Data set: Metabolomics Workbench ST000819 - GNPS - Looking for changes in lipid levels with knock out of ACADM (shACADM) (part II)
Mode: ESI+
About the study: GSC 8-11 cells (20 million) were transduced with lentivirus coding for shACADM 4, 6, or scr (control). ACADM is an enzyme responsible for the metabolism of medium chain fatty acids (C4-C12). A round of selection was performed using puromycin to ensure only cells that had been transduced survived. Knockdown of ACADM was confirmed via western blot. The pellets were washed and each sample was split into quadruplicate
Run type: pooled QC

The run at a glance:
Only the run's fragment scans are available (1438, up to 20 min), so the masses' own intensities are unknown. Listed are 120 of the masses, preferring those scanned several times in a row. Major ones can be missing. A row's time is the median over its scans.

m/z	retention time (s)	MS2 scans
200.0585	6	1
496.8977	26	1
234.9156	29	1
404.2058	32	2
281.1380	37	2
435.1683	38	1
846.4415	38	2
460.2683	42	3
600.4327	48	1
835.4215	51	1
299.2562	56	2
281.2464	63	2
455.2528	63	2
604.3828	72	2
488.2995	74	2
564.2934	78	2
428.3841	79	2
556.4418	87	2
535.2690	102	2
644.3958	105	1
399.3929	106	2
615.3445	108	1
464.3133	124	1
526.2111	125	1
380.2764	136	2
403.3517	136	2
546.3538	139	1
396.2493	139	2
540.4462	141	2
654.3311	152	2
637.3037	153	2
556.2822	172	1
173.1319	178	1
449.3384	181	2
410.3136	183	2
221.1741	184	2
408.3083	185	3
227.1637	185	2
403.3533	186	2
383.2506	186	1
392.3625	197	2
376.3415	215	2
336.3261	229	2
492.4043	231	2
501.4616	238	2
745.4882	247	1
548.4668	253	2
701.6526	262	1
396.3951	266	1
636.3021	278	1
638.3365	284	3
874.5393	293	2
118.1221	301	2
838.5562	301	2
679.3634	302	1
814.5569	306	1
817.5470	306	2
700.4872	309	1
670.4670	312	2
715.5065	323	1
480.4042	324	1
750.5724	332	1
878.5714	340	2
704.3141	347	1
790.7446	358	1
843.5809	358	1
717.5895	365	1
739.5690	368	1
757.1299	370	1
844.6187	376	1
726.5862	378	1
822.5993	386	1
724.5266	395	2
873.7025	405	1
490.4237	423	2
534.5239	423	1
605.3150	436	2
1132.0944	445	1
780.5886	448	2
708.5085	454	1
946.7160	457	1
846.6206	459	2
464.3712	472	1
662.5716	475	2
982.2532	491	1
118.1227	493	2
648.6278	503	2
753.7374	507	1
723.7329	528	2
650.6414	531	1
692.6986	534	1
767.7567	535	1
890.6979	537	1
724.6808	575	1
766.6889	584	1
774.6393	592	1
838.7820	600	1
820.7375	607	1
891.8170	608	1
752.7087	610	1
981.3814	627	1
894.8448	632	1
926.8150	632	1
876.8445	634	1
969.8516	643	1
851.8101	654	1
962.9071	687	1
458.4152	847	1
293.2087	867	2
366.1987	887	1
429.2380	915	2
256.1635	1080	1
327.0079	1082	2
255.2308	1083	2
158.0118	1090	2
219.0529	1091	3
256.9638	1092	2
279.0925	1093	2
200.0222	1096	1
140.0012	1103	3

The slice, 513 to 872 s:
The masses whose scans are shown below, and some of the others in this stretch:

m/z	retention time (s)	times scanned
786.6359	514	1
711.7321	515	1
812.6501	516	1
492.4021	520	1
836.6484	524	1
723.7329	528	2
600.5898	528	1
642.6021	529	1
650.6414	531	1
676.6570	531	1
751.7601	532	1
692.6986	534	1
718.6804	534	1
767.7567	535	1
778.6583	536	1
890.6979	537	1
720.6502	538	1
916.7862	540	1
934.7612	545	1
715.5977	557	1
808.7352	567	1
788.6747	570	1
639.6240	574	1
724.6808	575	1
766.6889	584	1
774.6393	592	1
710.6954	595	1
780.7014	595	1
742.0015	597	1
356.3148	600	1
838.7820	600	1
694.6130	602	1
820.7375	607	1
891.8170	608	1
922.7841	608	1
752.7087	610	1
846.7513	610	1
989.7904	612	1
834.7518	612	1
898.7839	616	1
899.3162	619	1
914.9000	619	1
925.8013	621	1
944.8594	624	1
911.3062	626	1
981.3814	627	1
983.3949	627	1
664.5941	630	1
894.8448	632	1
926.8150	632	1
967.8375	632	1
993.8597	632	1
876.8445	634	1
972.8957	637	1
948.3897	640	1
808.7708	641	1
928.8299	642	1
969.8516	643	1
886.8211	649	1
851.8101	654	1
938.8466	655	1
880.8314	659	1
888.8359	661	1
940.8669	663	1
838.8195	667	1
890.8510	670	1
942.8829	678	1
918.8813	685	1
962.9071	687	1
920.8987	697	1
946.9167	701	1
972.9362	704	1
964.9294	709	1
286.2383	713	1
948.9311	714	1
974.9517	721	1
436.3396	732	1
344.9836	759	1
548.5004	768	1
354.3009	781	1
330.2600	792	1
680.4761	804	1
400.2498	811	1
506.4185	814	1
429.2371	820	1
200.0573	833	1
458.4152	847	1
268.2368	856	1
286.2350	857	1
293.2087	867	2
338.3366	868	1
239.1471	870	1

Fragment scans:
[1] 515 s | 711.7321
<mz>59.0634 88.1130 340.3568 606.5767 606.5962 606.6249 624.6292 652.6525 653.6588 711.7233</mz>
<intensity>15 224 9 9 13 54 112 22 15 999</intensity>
Small ions: 88.1130 C5H14N+. Tentative formulas, best first: C45H95N2O3+ 0.18. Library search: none.

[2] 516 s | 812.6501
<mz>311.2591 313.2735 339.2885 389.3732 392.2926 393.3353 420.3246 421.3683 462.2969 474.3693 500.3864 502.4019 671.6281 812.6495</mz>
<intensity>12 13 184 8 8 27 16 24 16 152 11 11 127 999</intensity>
A weak lead: PE O-42:3, C47H90NO7P, [M+H]+. Confidence 0.56.
Fragment ions: m/z 311.2591 C19H35O3+; m/z 313.2735 C19H37O3+; m/z 339.2885 C21H39O3+; m/z 392.2926 C20H43NO4P+; m/z 393.3353 C25H45O3+; m/z 421.3683 C27H49O3+; m/z 462.2969 C23H45NO6P+; m/z 474.3693 C26H53NO4P+; m/z 500.3864 C28H55NO4P+; m/z 502.4019 C28H57NO4P+; m/z 812.6495 C47H91NO7P+ precursor

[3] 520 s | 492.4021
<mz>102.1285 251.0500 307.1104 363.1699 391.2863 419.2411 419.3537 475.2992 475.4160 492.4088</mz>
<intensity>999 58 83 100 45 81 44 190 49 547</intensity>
Small ions: 102.1285 C6H16N+. Tentative formulas, best first: C30H54NO4+ 0.21. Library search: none.

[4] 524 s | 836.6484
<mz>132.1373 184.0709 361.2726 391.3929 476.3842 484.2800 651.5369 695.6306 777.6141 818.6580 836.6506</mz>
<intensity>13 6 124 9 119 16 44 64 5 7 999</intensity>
A weak lead: PE O-44:5, C49H90NO7P, [M+H]+. Confidence 0.55.
Fragment ions: m/z 361.2726 C23H37O3+; m/z 391.3929 C27H51O+; m/z 476.3842 C26H55NO4P+; m/z 484.2800 C25H43NO6P+; m/z 651.5369 C39H74NO4P+•; m/z 695.6306 C47H83O3+; m/z 777.6141 C47H86O6P+ (loss of C2H5NO); m/z 836.6506 C49H91NO7P+ precursor

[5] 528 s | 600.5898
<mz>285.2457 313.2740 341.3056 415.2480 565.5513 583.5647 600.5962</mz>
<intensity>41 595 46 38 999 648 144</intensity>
Ion formula probably C37H78NO4+. This ion alone may not settle the call. Confidence 0.83.
Fragment ions: m/z 313.2740 C19H37O3+; m/z 583.5647 C37H75O4+ (loss of NH3); m/z 600.5962 C37H78NO4+ precursor

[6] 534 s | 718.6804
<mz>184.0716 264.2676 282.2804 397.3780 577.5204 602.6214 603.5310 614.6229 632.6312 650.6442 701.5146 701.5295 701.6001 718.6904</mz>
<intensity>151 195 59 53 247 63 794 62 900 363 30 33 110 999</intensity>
Tentative formulas, best first: C45H88N3O3+ 0.09. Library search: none.

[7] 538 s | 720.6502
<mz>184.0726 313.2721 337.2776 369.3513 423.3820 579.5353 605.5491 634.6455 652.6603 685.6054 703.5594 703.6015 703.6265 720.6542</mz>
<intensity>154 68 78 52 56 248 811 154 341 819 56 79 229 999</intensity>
The ion is C45H86NO5+. Confidence 0.99. Class: Glycerolipids.
Fragment ions: m/z 313.2721 C19H37O3+; m/z 369.3513 C27H45+; m/z 423.3820 C27H51O3+; m/z 579.5353 C37H71O4+; m/z 605.5491 C39H73O4+; m/z 703.6265 C45H83O5+ (loss of NH3); m/z 720.6542 C45H86NO5+ precursor

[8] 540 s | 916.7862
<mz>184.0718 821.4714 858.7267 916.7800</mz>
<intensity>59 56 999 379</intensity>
Ion formula probably C57H104NO7+.

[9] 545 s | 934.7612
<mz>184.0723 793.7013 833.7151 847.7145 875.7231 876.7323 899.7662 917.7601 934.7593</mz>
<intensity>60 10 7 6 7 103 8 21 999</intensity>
Ion formula probably C56H105NO7P+. Confidence 0.59.
Fragment ions: m/z 833.7151 C52H98O5P+; m/z 875.7231 C54H100O6P+ (loss of C2H5NO); m/z 876.7323 C54H101O6P+•; m/z 917.7601 C56H104NO6P+•; m/z 934.7593 C56H105NO7P+ precursor

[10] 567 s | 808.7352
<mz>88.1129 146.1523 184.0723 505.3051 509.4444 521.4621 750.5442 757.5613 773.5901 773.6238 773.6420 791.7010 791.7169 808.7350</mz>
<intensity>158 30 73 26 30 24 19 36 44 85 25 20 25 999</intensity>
Small ions: 88.1129 C5H14N+. Formula: undetermined. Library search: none.

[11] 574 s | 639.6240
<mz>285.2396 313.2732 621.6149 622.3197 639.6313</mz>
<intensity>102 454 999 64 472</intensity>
Neutral losses: H2O to 621.6149. Tentative formulas, best first: C41H83O4+ 0.86. Top candidate: [M+H]+ of C41H82O4. Under C41H83O4+: assigned ions: 621.6149 C41H81O3+, 313.2732 C19H37O3+. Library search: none.

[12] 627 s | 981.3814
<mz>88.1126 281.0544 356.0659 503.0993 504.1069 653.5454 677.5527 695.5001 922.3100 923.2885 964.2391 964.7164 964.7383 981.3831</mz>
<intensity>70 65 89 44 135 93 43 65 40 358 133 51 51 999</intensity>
Neutral losses: C3H9N to 922.3100. Small ions: 88.1126 C5H14N+. Formula: undetermined. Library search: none.

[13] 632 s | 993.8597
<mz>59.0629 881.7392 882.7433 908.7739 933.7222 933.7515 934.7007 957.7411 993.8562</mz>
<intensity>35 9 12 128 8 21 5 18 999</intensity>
Ion formula probably C63H113N2O6+. This ion alone may not settle the call. Confidence 0.73.
Fragment ions: m/z 881.7392 C55H97N2O6+; m/z 908.7739 C58H102NO6+ (loss of C5H11N); m/z 993.8562 C63H113N2O6+ precursor

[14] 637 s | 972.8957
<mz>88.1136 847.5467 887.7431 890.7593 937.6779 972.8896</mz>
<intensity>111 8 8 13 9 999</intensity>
Ion formula probably C62H118NO6+. This scan alone may not settle the call.

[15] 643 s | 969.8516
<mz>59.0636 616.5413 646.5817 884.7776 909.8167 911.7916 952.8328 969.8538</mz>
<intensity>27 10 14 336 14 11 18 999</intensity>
Ion formula probably C61H113N2O6+. This ion alone may not settle the call.

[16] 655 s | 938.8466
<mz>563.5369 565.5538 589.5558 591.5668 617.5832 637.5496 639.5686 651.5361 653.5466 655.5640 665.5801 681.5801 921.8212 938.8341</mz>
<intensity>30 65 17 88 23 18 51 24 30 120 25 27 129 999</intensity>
Neutral losses: NH3 to 921.8212. Formula: undetermined. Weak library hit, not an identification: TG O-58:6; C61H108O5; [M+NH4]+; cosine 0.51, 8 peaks.

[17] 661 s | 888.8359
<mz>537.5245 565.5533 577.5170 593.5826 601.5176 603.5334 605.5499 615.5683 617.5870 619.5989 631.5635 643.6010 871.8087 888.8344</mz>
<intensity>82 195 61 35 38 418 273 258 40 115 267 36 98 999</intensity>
Likely formula C57H106O5 ([M+NH4]+, ion C57H110NO5+). Confidence 0.86.
Fragment ions: m/z 537.5245 C35H69O3+; m/z 565.5533 C37H73O3+; m/z 577.5170 C37H69O4+; m/z 603.5334 C39H71O4+; m/z 605.5499 C39H73O4+; m/z 615.5683 C41H75O3+; m/z 617.5870 C41H77O3+; m/z 631.5635 C41H75O4+; m/z 643.6010 C43H79O3+; m/z 871.8087 C57H107O5+ (loss of NH3); m/z 888.8344 C57H110NO5+ precursor

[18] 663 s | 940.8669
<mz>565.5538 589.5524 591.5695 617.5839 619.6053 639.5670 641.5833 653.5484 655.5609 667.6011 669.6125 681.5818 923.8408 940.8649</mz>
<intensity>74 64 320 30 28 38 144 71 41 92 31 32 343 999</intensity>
Ion formula probably C61H114NO5+.
Fragment ions: m/z 565.5538 C37H73O3+; m/z 589.5524 C39H73O3+; m/z 591.5695 C39H75O3+; m/z 617.5839 C41H77O3+; m/z 641.5833 C43H77O3+; m/z 667.6011 C45H79O3+; m/z 923.8408 C61H111O5+ (loss of NH3); m/z 940.8649 C61H114NO5+ precursor

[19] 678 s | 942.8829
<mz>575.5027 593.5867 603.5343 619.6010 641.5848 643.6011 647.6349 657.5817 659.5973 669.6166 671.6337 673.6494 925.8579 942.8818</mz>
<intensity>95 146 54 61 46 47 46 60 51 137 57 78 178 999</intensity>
Ion formula probably C61H116NO5+. This ion alone may not settle the call. Confidence 0.89.
Fragment ions: m/z 575.5027 C37H67O4+; m/z 593.5867 C39H77O3+; m/z 603.5343 C39H71O4+; m/z 619.6010 C41H79O3+; m/z 641.5848 C43H77O3+; m/z 643.6011 C43H79O3+; m/z 647.6349 C43H83O3+; m/z 657.5817 C43H77O4+; m/z 659.5973 C43H79O4+; m/z 669.6166 C45H81O3+; m/z 671.6337 C45H83O3+; m/z 673.6494 C45H85O3+; m/z 925.8579 C61H113O5+ (loss of NH3); m/z 942.8818 C61H116NO5+ precursor

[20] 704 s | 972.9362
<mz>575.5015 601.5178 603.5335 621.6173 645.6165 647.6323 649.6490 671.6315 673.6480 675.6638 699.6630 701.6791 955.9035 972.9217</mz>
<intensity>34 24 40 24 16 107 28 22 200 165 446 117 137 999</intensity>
Ion formula probably C63H122NO5+. This ion alone may not settle the call. Confidence 0.58.
Fragment ions: m/z 575.5015 C37H67O4+; m/z 603.5335 C39H71O4+; m/z 621.6173 C41H81O3+; m/z 647.6323 C43H83O3+; m/z 649.6490 C43H85O3+; m/z 671.6315 C45H83O3+; m/z 673.6480 C45H85O3+; m/z 675.6638 C45H87O3+; m/z 699.6630 C47H87O3+; m/z 701.6791 C47H89O3+; m/z 955.9035 C63H119O5+ (loss of NH3); m/z 972.9217 C63H122NO5+ precursor

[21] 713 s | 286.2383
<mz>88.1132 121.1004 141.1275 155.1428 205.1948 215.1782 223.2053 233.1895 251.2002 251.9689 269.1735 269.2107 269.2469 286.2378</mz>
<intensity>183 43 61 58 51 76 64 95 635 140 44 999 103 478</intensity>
Ion formula probably C16H32NO3+. Confidence 0.80.
Fragment ions: m/z 121.1004 C9H13+; m/z 141.1275 C9H17O+; m/z 155.1428 C10H19O+; m/z 205.1948 C15H25+; m/z 223.2053 C15H27O+ (loss of CH5NO2); m/z 233.1895 C16H25O+ (loss of 2 H2O + NH3); m/z 251.2002 C16H27O2+ (loss of H2O + NH3); m/z 269.2107 C16H29O3+ (loss of NH3); m/z 286.2378 C16H32NO3+ precursor

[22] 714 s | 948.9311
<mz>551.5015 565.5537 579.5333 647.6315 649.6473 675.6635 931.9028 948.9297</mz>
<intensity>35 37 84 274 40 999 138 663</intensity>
Ion formula probably C61H122NO5+.
Fragment ions: m/z 579.5333 C37H71O4+; m/z 647.6315 C43H83O3+; m/z 649.6473 C43H85O3+; m/z 675.6635 C45H87O3+; m/z 931.9028 C61H119O5+ (loss of NH3); m/z 948.9297 C61H122NO5+ precursor

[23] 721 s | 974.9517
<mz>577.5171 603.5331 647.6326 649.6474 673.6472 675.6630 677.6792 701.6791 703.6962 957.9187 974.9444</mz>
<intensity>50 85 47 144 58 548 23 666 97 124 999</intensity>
Ion formula probably C63H124NO5+.
Fragment ions: m/z 577.5171 C37H69O4+; m/z 647.6326 C43H83O3+; m/z 649.6474 C43H85O3+; m/z 673.6472 C45H85O3+; m/z 675.6630 C45H87O3+; m/z 701.6791 C47H89O3+; m/z 703.6962 C47H91O3+; m/z 957.9187 C63H121O5+ (loss of NH3); m/z 974.9444 C63H124NO5+ precursor

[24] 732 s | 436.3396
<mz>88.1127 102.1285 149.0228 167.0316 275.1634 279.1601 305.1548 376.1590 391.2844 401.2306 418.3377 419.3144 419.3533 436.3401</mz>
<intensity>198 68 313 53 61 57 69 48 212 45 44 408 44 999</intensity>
Neutral losses: NH3 to 419.3144, C2H7N to 391.2844. Small ions: 102.1285 C6H16N+, 88.1127 C5H14N+. Formula: undetermined. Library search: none.

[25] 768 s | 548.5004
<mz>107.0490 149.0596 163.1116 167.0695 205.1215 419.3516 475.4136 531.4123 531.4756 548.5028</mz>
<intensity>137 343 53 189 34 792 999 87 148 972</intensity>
Likely Irganox 1076, CCCCCCCCCCCCCCCCCCOC(=O)CCc1cc(C(C)(C)C)c(O)c(C(C)(C)C)c1 or a close isomer (C35H62O3, [M+NH4]+). Confidence 0.87. Class: Fatty Acyls.
Fragment ions: m/z 107.0490 C7H7O+; m/z 149.0596 C9H9O2+; m/z 163.1116 C11H15O+; m/z 167.0695 C9H11O3+; m/z 419.3516 C27H47O3+; m/z 475.4136 C31H55O3+ (loss of C4H11N); m/z 531.4756 C35H63O3+ (loss of NH3); m/z 548.5028 C35H66NO3+ precursor
Ranked candidates for C35H62O3 [M+NH4]+: 0.39 Irganox 1076, CCCCCCCCCCCCCCCCCCOC(=O)CCc1cc(C(C)(C)C)c(O)c(C(C)(C)C)c1; 0.03 octadecyl 3-(2,3-ditert-butyl-4-hydroxyphenyl)propanoate, CCCCCCCCCCCCCCCCCCOC(=O)CCc1ccc(O)c(C(C)(C)C)c1C(C)(C)C; 0.58 not listed

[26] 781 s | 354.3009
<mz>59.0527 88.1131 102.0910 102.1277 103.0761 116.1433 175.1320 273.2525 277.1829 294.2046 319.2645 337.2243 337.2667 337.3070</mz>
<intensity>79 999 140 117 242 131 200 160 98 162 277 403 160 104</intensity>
Neutral losses: H2O + NH3 to 319.2645. Small ions: 116.1433 C7H18N+, 103.0761 C5H11O2+, 102.1277 C6H16N+. Formula: undetermined. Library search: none.

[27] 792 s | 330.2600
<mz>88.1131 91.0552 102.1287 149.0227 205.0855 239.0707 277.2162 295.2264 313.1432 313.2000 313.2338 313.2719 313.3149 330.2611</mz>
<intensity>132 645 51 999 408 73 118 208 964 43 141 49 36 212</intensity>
Neutral losses: NH3 to 313.2338. Small ions: 102.1287 C6H16N+, 91.0552 C7H7+. Formula: undetermined. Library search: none.

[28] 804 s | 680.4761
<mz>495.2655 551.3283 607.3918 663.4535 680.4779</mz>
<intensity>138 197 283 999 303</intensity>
Likely Tris(2,4-di-tert-butylphenyl)phosphate, CC(C)(C)c1ccc(OP(=O)(Oc2ccc(C(C)(C)C)cc2C(C)(C)C)Oc2ccc(C(C)(C)C)cc2C(C)(C)C)c(C(C)(C)C)c1 or a close isomer (C42H63O4P, [M+NH4]+). Confidence 0.78. Class: Organic phosphoric acids and derivatives.
Fragment ions: m/z 495.2655 C30H40O4P+; m/z 551.3283 C34H48O4P+; m/z 607.3918 C38H56O4P+ (loss of C4H11N); m/z 663.4535 C42H64O4P+ (loss of NH3); m/z 680.4779 C42H67NO4P+ precursor
Ranked candidates for C42H63O4P [M+NH4]+: 0.36 Tris(2,4-di-tert-butylphenyl)phosphate, CC(C)(C)c1ccc(OP(=O)(Oc2ccc(C(C)(C)C)cc2C(C)(C)C)Oc2ccc(C(C)(C)C)cc2C(C)(C)C)c(C(C)(C)C)c1; 0.04 tris(3,5-ditert-butylphenyl) phosphate, CC(C)(C)c1cc(OP(=O)(Oc2cc(C(C)(C)C)cc(C(C)(C)C)c2)Oc2cc(C(C)(C)C)cc(C(C)(C)C)c2)cc(C(C)(C)C)c1; 0.60 not listed

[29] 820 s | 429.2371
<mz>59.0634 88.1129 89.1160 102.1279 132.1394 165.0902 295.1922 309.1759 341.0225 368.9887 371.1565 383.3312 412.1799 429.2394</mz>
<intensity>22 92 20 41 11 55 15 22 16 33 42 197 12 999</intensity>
Small ions: 102.1279 C6H16N+, 88.1129 C5H14N+. Formula: undetermined. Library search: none.

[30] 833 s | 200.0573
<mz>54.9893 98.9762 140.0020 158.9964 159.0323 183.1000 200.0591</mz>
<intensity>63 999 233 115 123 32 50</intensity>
Likely calcium adduct ion: CaC7H14NO3+. Confidence 0.58.

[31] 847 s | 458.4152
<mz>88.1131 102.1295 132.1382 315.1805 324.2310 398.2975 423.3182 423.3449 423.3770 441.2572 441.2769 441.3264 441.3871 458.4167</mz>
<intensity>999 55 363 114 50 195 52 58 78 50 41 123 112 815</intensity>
Small ions: 132.1382 C7H18NO+, 88.1131 C5H14N+. Formula: undetermined. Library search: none.

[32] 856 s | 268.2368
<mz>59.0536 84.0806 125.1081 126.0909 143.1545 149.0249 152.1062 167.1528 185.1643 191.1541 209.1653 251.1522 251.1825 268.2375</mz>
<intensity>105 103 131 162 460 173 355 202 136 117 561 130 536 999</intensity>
Small ions: 143.1545 C8H19N2+, 84.0806 C5H10N+. Formula: undetermined. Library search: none.

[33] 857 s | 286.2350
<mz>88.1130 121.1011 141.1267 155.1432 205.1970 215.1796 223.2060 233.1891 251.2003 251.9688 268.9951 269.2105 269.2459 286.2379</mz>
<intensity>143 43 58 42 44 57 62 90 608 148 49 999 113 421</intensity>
Ion formula probably C16H32NO3+. This scan alone may not settle the call. Confidence 0.68.
Fragment ions: m/z 88.1130 C5H14N+; m/z 121.1011 C9H13+; m/z 141.1267 C9H17O+; m/z 155.1432 C10H19O+; m/z 215.1796 C16H23+; m/z 223.2060 C15H27O+ (loss of CH5NO2); m/z 233.1891 C16H25O+ (loss of 2 H2O + NH3); m/z 251.2003 C16H27O2+ (loss of H2O + NH3); m/z 269.2105 C16H29O3+ (loss of NH3); m/z 286.2379 C16H32NO3+ precursor

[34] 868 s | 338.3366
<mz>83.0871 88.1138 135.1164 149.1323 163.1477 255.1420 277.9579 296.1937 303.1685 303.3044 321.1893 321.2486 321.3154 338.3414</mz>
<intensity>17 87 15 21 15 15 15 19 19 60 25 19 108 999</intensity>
Small ions: 135.1164 C10H15+. Formula: undetermined. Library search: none.

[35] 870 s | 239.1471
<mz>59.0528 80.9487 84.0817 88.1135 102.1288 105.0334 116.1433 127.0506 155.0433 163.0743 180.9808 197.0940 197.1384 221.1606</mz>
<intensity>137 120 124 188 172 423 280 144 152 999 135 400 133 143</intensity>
Small ions: 116.1433 C7H18N+, 84.0817 C5H10N+. Formula: undetermined. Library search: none.

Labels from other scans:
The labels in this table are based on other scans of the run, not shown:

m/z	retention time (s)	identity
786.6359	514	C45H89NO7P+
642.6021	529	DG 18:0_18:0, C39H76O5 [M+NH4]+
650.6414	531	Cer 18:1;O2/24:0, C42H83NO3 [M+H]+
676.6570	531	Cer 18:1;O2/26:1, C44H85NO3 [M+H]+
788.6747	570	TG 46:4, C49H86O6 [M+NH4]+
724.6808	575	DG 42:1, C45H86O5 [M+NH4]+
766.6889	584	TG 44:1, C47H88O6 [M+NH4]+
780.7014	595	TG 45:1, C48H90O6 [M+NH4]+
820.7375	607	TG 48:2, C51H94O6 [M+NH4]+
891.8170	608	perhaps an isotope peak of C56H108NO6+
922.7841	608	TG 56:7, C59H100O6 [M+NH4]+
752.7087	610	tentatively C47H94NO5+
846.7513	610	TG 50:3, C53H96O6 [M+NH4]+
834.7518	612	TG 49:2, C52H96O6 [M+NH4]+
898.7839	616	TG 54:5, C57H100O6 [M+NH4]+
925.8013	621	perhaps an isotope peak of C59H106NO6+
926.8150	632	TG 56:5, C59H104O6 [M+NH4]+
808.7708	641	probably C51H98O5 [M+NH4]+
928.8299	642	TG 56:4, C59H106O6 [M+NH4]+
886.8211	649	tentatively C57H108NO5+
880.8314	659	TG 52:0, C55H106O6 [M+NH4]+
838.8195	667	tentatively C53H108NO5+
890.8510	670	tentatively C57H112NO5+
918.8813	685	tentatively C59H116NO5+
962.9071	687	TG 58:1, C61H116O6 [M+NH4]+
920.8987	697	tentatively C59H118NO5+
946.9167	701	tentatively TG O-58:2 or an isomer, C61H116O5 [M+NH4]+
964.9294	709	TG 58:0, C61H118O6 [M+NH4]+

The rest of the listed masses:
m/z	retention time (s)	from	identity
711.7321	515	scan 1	not assigned
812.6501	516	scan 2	tentatively PE O-42:3, C47H90NO7P [M+H]+
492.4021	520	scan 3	not assigned
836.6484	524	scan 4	tentatively PE O-44:5, C49H90NO7P [M+H]+
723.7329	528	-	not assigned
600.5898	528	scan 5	tentatively C37H78NO4+
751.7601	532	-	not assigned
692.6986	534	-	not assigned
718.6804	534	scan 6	not assigned
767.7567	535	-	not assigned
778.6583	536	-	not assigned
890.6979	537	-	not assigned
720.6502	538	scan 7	C45H86NO5+
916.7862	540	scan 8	perhaps an isotope peak of C57H104NO7+
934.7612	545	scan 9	tentatively C56H105NO7P+
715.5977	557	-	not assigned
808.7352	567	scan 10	not assigned
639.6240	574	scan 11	not assigned
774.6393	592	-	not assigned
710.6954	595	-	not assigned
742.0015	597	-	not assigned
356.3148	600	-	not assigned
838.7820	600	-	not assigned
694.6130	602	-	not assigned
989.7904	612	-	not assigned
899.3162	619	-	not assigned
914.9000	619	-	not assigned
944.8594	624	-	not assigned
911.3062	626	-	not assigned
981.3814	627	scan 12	not assigned
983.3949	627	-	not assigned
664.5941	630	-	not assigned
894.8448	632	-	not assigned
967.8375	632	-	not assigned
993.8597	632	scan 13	tentatively C63H113N2O6+
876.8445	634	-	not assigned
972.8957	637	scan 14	tentatively C62H118NO6+
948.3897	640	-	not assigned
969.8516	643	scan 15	tentatively C61H113N2O6+
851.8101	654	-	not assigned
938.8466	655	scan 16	not assigned
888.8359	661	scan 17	probably C57H106O5 [M+NH4]+
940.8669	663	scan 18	tentatively C61H114NO5+
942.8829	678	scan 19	tentatively C61H116NO5+
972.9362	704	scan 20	tentatively C63H122NO5+
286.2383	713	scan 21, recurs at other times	tentatively C16H32NO3+ (perhaps background, or a peak's tail)
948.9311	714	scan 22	tentatively C61H122NO5+
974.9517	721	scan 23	tentatively C63H124NO5+
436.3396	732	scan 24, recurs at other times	not assigned (perhaps background, or a peak's tail)
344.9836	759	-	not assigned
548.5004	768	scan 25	likely Irganox 1076 or an isomer, C35H62O3 [M+NH4]+, usually a lab contaminant
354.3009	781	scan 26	not assigned
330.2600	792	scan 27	not assigned
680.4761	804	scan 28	likely Tris(2,4-di-tert-butylphenyl)phosphate or an isomer, C42H63O4P [M+NH4]+, usually a lab contaminant
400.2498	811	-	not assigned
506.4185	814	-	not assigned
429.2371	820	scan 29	not assigned
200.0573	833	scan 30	probably a calcium adduct ion
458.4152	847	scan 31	not assigned
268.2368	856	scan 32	not assigned
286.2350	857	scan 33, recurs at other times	tentatively C16H32NO3+ (perhaps background, or a peak's tail)
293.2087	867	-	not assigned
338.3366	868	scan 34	not assigned
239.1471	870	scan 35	not assigned